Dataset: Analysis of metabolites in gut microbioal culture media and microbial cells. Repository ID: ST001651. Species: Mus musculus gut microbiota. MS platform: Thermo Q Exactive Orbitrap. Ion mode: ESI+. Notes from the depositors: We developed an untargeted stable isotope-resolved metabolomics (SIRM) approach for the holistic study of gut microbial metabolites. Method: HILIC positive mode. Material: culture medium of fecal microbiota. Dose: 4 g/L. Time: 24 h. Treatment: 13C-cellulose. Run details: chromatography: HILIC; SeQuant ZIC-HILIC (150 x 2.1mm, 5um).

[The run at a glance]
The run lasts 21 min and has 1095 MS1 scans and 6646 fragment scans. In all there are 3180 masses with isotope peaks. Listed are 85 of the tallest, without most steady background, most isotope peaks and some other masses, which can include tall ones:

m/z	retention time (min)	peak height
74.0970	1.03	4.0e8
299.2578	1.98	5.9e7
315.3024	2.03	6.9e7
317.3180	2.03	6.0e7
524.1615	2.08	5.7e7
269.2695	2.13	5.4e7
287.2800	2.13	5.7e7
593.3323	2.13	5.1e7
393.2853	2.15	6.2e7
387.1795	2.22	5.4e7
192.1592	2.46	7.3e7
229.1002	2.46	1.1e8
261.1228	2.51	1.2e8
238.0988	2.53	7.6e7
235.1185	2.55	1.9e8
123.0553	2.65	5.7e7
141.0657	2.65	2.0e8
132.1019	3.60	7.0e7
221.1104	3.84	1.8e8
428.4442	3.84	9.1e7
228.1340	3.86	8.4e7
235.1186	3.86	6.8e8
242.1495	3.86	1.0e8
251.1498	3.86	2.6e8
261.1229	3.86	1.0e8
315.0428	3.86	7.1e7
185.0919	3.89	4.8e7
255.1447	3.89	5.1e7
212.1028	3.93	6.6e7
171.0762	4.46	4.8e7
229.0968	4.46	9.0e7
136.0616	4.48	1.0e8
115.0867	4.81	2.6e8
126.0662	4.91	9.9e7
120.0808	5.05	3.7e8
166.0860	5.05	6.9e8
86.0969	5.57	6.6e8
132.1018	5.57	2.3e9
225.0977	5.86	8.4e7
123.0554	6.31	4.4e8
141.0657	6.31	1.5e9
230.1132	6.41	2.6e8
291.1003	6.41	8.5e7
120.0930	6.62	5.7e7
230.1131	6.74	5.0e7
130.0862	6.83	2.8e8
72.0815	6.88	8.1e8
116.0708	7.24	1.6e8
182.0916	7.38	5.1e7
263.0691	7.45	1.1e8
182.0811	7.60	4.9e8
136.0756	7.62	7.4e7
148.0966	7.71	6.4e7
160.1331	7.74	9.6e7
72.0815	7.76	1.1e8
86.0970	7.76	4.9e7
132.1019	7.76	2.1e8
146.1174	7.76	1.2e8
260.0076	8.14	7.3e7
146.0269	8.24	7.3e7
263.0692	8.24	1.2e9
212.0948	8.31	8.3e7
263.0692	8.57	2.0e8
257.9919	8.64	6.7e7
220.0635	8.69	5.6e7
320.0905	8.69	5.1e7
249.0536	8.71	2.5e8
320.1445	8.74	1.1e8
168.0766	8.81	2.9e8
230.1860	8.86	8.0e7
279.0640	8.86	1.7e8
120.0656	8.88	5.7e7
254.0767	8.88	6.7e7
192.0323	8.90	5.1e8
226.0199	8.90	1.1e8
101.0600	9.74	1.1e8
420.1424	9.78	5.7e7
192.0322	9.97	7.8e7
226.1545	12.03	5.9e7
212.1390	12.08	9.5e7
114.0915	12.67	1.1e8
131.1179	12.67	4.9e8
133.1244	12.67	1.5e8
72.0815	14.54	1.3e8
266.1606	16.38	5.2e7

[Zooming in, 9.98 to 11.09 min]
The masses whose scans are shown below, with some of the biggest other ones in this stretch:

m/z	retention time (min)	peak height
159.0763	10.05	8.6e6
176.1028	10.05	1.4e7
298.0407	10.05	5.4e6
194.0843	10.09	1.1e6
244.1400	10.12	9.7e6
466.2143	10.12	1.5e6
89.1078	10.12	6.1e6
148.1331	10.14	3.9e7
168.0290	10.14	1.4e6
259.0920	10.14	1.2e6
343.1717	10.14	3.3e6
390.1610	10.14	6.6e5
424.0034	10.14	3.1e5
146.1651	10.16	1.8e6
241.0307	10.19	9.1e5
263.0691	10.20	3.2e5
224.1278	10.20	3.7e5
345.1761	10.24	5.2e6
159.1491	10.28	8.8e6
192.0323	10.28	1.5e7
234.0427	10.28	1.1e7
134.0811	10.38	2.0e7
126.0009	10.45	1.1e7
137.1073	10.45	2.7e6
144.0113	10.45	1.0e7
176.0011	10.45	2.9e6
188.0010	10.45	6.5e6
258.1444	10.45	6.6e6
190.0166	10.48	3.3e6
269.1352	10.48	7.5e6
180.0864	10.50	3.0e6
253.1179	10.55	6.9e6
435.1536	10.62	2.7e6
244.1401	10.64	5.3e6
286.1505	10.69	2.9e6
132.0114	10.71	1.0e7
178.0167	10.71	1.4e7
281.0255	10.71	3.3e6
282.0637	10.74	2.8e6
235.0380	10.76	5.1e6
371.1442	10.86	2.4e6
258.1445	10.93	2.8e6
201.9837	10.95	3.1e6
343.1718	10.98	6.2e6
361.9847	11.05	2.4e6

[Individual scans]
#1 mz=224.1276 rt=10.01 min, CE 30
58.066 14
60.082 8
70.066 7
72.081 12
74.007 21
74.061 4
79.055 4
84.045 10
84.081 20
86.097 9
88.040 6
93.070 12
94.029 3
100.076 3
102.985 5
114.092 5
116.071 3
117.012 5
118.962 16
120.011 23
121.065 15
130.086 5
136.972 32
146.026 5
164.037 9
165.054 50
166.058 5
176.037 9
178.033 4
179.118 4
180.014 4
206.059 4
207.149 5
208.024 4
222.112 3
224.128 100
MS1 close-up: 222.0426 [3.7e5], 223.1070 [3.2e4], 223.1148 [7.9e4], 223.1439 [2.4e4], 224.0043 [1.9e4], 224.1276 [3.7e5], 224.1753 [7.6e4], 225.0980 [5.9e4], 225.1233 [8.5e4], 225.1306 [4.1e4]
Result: Best ion formula, uncertain: C12H18NO3+. This scan alone may not settle the call. Estimated probability 0.75.

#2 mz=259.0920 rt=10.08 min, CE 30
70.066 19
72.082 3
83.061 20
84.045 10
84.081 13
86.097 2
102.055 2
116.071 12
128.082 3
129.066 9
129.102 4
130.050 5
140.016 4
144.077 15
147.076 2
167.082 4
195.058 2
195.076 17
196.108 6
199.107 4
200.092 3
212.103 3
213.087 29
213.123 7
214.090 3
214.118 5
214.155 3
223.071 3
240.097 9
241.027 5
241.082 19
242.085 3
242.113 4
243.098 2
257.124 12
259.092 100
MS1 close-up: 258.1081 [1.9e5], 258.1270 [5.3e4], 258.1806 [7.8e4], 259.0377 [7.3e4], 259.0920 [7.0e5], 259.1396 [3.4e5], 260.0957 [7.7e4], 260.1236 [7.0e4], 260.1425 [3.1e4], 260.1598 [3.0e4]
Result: Assigned ions: 241.082 C10H13N2O5+, 213.087 C9H13N2O4+, 83.061 C4H7N2+. Best ion formula, uncertain: C10H15N2O6+. Estimated probability 0.79. Class: Carboxylic acids and derivatives.
Candidates, with the chance of each:
  O=C(O)CCC1N=C(O)C(CCC(=O)O)N=C1O as [M+H]+ 0.14
  .gamma.-Glutamyl-L-glutamic Acid, NC(CCC(=O)NC(CCC(=O)O)C(=O)O)C(=O)O as [M+H-H2O]+ 0.04
  other 0.82

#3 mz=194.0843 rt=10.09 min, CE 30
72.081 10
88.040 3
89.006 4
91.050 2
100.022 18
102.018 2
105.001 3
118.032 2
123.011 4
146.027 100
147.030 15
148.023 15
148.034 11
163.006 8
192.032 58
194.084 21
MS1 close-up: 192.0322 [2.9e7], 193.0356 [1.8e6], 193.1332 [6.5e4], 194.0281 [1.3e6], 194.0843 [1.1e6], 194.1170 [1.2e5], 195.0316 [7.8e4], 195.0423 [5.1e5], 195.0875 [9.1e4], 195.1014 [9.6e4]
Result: Best ion formula, uncertain: C7H16NO3S+. Estimated probability 0.65. The spectrum may be mixed.
Candidates for C7H17NO4S [M+H-H2O]+, with the chance of each:
  3-[2-hydroxypropyl(methyl)amino]propane-1-sulfonic acid, CC(O)CN(C)CCCS(=O)(=O)O 0.14
  C[N+](C)(CCO)CCCS(=O)(=O)[O-] 0.03
  other 0.83

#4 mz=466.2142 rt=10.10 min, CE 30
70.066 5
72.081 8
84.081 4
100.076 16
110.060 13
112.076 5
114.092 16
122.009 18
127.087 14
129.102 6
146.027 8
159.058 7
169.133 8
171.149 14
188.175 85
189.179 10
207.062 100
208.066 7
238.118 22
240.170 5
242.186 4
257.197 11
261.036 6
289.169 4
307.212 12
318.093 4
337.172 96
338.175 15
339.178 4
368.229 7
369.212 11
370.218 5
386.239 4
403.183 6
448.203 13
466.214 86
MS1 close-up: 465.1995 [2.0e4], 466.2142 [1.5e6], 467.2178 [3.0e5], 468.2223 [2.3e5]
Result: Mass differences fit H2O to 448.203, C5H7NO3 to 337.172. By mass alone: 100.076 C5H10NO+, 72.081 C4H10N+, 70.066 C4H8N+.

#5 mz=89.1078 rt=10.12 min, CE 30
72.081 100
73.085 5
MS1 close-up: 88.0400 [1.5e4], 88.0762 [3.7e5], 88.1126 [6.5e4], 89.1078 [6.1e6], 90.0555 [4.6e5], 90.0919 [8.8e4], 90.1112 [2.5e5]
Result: Ion C4H13N2+, likely [M+H]+ of C4H12N2; structure open. Estimated probability 0.81. Class: Organonitrogen compounds.
Candidates for C4H12N2 [M+H]+, with the chance of each:
  Putrescine, NCCCCN 0.16
  1,1-Dimethylethylenediamine, CN(C)CCN 0.05
  N-Ethylethylenediamine, CCNCCN 0.03
  other 0.76

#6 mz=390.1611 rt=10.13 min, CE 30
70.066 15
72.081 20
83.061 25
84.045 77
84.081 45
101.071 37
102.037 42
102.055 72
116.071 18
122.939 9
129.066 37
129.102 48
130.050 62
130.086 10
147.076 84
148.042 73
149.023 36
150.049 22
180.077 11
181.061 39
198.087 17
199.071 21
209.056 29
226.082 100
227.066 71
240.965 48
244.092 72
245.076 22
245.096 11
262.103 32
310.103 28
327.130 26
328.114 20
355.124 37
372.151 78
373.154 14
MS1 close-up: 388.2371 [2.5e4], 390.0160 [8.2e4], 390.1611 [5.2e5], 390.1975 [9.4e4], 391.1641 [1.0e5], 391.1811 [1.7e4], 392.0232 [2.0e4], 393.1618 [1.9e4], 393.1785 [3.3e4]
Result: Assigned product ions: 226.082 C9H12N3O4+, 147.076 C5H11N2O3+. Tentatively Gln-Asp-Gln, NC(=O)CCC(N)C(=O)NC(CC(=O)O)C(=O)NC(CCC(N)=O)C(=O)O or a related isomer (C14H23N5O8, [M+H]+). Estimated probability 0.52.
Candidates for C14H23N5O8 [M+H]+, with the chance of each:
  Gln-Asp-Gln, NC(=O)CCC(N)C(=O)NC(CC(=O)O)C(=O)NC(CCC(N)=O)C(=O)O 0.15
  other 0.85

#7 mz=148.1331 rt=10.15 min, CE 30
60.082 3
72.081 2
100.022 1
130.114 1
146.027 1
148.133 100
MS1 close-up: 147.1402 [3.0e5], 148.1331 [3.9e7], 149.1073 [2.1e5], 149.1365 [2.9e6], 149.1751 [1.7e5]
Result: Assigned ions: 72.081 C4H10N+, 60.082 C3H10N+. The ion is C7H18NO2+. Estimated probability 1.00.

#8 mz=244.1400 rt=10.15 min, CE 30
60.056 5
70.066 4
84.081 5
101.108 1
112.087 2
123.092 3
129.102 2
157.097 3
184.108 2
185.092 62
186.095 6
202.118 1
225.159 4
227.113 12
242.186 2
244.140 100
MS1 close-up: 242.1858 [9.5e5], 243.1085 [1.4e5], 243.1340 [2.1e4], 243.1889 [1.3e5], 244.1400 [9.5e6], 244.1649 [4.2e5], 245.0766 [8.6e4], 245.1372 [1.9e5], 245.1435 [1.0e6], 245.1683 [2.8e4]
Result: Best ion formula, uncertain: C9H18N5O3+. This spectrum alone may not be enough to confirm it. Estimated probability 0.80.

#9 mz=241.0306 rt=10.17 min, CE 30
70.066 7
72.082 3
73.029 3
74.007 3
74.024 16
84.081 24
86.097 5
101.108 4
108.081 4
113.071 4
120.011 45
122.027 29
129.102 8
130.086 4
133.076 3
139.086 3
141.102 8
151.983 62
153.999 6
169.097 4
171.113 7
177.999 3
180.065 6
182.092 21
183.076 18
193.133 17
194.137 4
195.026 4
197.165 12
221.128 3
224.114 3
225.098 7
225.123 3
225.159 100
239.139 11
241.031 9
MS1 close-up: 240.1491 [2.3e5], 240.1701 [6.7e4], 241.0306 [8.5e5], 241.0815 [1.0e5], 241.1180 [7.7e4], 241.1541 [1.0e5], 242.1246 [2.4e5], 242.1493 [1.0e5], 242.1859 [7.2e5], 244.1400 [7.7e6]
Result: Peaks explained: 151.983 C3H6NO2S2+, 122.027 C3H8NO2S+, 120.011 C3H6NO2S+. The ion is C6H13N2O4S2+.

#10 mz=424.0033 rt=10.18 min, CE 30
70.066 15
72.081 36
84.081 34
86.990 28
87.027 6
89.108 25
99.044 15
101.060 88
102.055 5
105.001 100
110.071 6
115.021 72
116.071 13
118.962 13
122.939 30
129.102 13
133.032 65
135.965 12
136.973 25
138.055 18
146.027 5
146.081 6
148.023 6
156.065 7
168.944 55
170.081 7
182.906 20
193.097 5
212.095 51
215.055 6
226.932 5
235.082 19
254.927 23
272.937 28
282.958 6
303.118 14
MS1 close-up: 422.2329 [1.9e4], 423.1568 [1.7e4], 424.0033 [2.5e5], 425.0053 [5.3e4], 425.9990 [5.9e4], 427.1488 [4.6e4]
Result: Candidate ion formulas, none certain: C12H15N3O8PS2+ 0.32. By mass alone: 101.060 C5H9O2+, 89.108 C4H13N2+, 84.081 C5H10N+, 72.081 C4H10N+, 70.066 C4H8N+. Possible markers: 84.081 (lysine or pipecolate immonium), 70.066 (proline immonium).

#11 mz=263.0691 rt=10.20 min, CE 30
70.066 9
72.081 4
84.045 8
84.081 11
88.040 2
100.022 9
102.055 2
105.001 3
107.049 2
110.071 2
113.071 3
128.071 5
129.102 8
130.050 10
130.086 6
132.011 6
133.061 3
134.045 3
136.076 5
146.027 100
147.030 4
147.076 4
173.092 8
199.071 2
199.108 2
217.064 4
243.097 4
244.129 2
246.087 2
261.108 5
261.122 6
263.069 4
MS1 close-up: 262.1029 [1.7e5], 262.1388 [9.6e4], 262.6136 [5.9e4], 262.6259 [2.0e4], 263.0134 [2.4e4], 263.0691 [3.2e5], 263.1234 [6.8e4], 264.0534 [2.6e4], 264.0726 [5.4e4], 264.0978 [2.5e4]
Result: Fragment formulas: 146.027 C5H8NO2S+, 130.050 C5H8NO3+, 100.022 C4H6NS+, 84.081 C5H10N+. Ion C9H15N2O5S+, likely [M+H]+ of C9H14N2O5S; structure open. Estimated probability 0.82. Class: Carboxylic acids and derivatives.

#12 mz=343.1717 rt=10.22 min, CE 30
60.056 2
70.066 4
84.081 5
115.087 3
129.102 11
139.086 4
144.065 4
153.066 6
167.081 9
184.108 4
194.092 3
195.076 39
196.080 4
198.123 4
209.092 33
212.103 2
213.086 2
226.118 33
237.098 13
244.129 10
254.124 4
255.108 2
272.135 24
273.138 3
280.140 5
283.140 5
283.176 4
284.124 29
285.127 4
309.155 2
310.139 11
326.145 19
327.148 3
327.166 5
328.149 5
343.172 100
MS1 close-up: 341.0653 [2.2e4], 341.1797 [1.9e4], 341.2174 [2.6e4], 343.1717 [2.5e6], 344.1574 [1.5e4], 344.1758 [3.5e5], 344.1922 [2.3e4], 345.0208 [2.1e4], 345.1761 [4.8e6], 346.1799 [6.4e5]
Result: Fragments: 326.145 C13H20N5O5+, 272.135 C10H18N5O4+, 237.098 C10H13N4O3+, 226.118 C10H16N3O3+, 209.092 C10H13N2O3+, 195.076 C9H11N2O3+. Best ion formula, uncertain: C13H23N6O5+. Estimated probability 0.59.

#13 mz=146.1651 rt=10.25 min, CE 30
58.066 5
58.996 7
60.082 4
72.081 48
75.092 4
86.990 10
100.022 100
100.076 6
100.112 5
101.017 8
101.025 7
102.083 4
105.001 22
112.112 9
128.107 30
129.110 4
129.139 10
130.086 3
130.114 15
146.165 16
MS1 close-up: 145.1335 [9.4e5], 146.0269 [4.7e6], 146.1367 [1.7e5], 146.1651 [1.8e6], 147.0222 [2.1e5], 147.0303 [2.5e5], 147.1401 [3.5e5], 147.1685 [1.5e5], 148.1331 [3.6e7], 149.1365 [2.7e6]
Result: Assigned product ions: 129.139 C7H17N2+, 100.112 C6H14N+, 75.092 C3H11N2+, 72.081 C4H10N+, 58.066 C3H8N+. The ion is C7H20N3+. Much of the strong signal is not assigned to this ion. The spectrum may be mixed.

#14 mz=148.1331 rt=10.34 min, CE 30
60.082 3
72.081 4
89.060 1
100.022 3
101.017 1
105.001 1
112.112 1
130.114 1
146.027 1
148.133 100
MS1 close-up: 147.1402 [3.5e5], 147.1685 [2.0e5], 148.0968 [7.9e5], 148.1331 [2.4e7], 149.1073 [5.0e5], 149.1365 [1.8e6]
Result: The ion is C7H18NO2+. Estimated probability 1.00.

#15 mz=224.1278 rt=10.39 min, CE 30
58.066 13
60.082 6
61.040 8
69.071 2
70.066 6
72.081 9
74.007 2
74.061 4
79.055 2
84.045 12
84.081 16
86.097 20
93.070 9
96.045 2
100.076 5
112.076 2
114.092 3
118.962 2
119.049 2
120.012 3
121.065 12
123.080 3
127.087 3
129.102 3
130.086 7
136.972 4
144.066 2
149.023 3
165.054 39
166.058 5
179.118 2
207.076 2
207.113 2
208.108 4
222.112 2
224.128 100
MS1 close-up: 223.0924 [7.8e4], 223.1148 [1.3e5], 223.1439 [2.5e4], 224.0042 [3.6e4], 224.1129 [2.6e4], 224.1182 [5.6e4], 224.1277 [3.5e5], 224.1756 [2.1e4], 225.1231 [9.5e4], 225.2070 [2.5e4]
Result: The ion is C12H18NO3+. Estimated probability 0.99.

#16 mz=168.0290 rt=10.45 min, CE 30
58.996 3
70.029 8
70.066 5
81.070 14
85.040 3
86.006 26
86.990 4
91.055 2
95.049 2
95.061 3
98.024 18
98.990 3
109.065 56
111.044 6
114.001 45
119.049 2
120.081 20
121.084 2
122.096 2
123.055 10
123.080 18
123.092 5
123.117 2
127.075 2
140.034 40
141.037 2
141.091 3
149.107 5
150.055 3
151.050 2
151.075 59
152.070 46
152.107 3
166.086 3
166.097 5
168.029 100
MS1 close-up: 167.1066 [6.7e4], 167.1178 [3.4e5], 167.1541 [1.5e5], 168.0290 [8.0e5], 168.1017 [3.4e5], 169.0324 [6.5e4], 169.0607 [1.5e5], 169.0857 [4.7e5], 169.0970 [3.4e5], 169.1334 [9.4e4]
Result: Ion C7H6NO4+, likely [M+H]+ of C7H5NO4; structure open.

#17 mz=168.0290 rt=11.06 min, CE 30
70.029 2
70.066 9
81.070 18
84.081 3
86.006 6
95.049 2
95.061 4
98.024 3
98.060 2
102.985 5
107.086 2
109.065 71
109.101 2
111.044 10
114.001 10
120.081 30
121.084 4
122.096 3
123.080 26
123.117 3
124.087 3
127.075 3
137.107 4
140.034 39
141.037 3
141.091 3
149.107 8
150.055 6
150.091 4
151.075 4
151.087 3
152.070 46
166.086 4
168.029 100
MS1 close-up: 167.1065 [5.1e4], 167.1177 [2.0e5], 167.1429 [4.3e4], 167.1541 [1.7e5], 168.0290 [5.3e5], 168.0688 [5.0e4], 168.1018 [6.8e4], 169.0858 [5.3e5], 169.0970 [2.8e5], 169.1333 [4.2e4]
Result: Ion C7H6NO4+, likely [M+H]+ of C7H5NO4; structure open.

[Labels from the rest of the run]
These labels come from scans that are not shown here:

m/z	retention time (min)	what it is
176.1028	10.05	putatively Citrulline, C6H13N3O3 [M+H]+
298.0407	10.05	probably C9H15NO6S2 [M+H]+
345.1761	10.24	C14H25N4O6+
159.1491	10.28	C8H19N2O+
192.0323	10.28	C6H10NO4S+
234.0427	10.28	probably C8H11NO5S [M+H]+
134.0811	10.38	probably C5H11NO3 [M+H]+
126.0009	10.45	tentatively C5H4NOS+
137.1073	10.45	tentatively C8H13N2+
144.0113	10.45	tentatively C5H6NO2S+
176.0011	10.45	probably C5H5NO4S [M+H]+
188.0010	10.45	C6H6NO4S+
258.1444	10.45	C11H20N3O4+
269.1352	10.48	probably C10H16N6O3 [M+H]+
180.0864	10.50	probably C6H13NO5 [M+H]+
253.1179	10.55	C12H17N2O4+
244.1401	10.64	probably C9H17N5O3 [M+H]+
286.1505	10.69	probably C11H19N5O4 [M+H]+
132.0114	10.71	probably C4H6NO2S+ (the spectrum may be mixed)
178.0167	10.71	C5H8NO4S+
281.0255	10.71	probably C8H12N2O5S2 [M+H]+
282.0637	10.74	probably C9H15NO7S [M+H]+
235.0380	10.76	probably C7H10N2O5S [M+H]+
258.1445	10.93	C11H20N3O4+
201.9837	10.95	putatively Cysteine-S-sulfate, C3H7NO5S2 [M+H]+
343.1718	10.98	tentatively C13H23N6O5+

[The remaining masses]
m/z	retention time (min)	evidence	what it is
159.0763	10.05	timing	probably [M+H-NH3]+ of the molecule that gives 176.1028 (putatively Citrulline)
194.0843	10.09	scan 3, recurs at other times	tentatively C7H16NO3S+ (the spectrum may be mixed) (perhaps background, or a peak's tail)
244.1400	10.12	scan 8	tentatively C9H18N5O3+
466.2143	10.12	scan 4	unlabelled
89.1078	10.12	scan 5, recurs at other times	probably C4H12N2 [M+H]+ (perhaps background, or a peak's tail)
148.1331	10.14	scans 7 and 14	C7H18NO2+
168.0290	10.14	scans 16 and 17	probably C7H5NO4 [M+H]+
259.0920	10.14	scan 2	tentatively C10H15N2O6+
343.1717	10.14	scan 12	tentatively C13H23N6O5+
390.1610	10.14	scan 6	tentatively Gln-Asp-Gln or an isomer, C14H23N5O8 [M+H]+
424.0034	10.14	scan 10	unlabelled
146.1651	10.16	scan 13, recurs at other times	probably C7H20N3+ (the spectrum may be mixed) (perhaps background, or a peak's tail)
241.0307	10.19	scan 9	probably C6H13N2O4S2+
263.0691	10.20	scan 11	probably C9H14N2O5S [M+H]+
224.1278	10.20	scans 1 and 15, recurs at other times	tentatively C12H18NO3+ (perhaps background, or a peak's tail)
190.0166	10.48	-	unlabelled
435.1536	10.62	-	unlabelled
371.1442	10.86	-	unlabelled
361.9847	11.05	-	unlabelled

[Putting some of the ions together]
- At 10.05 min, 2 masses probably come from one molecule, putatively Citrulline (C6H13N3O3): 176.1028 [M+H]+ and 159.0763 [M+H-NH3]+.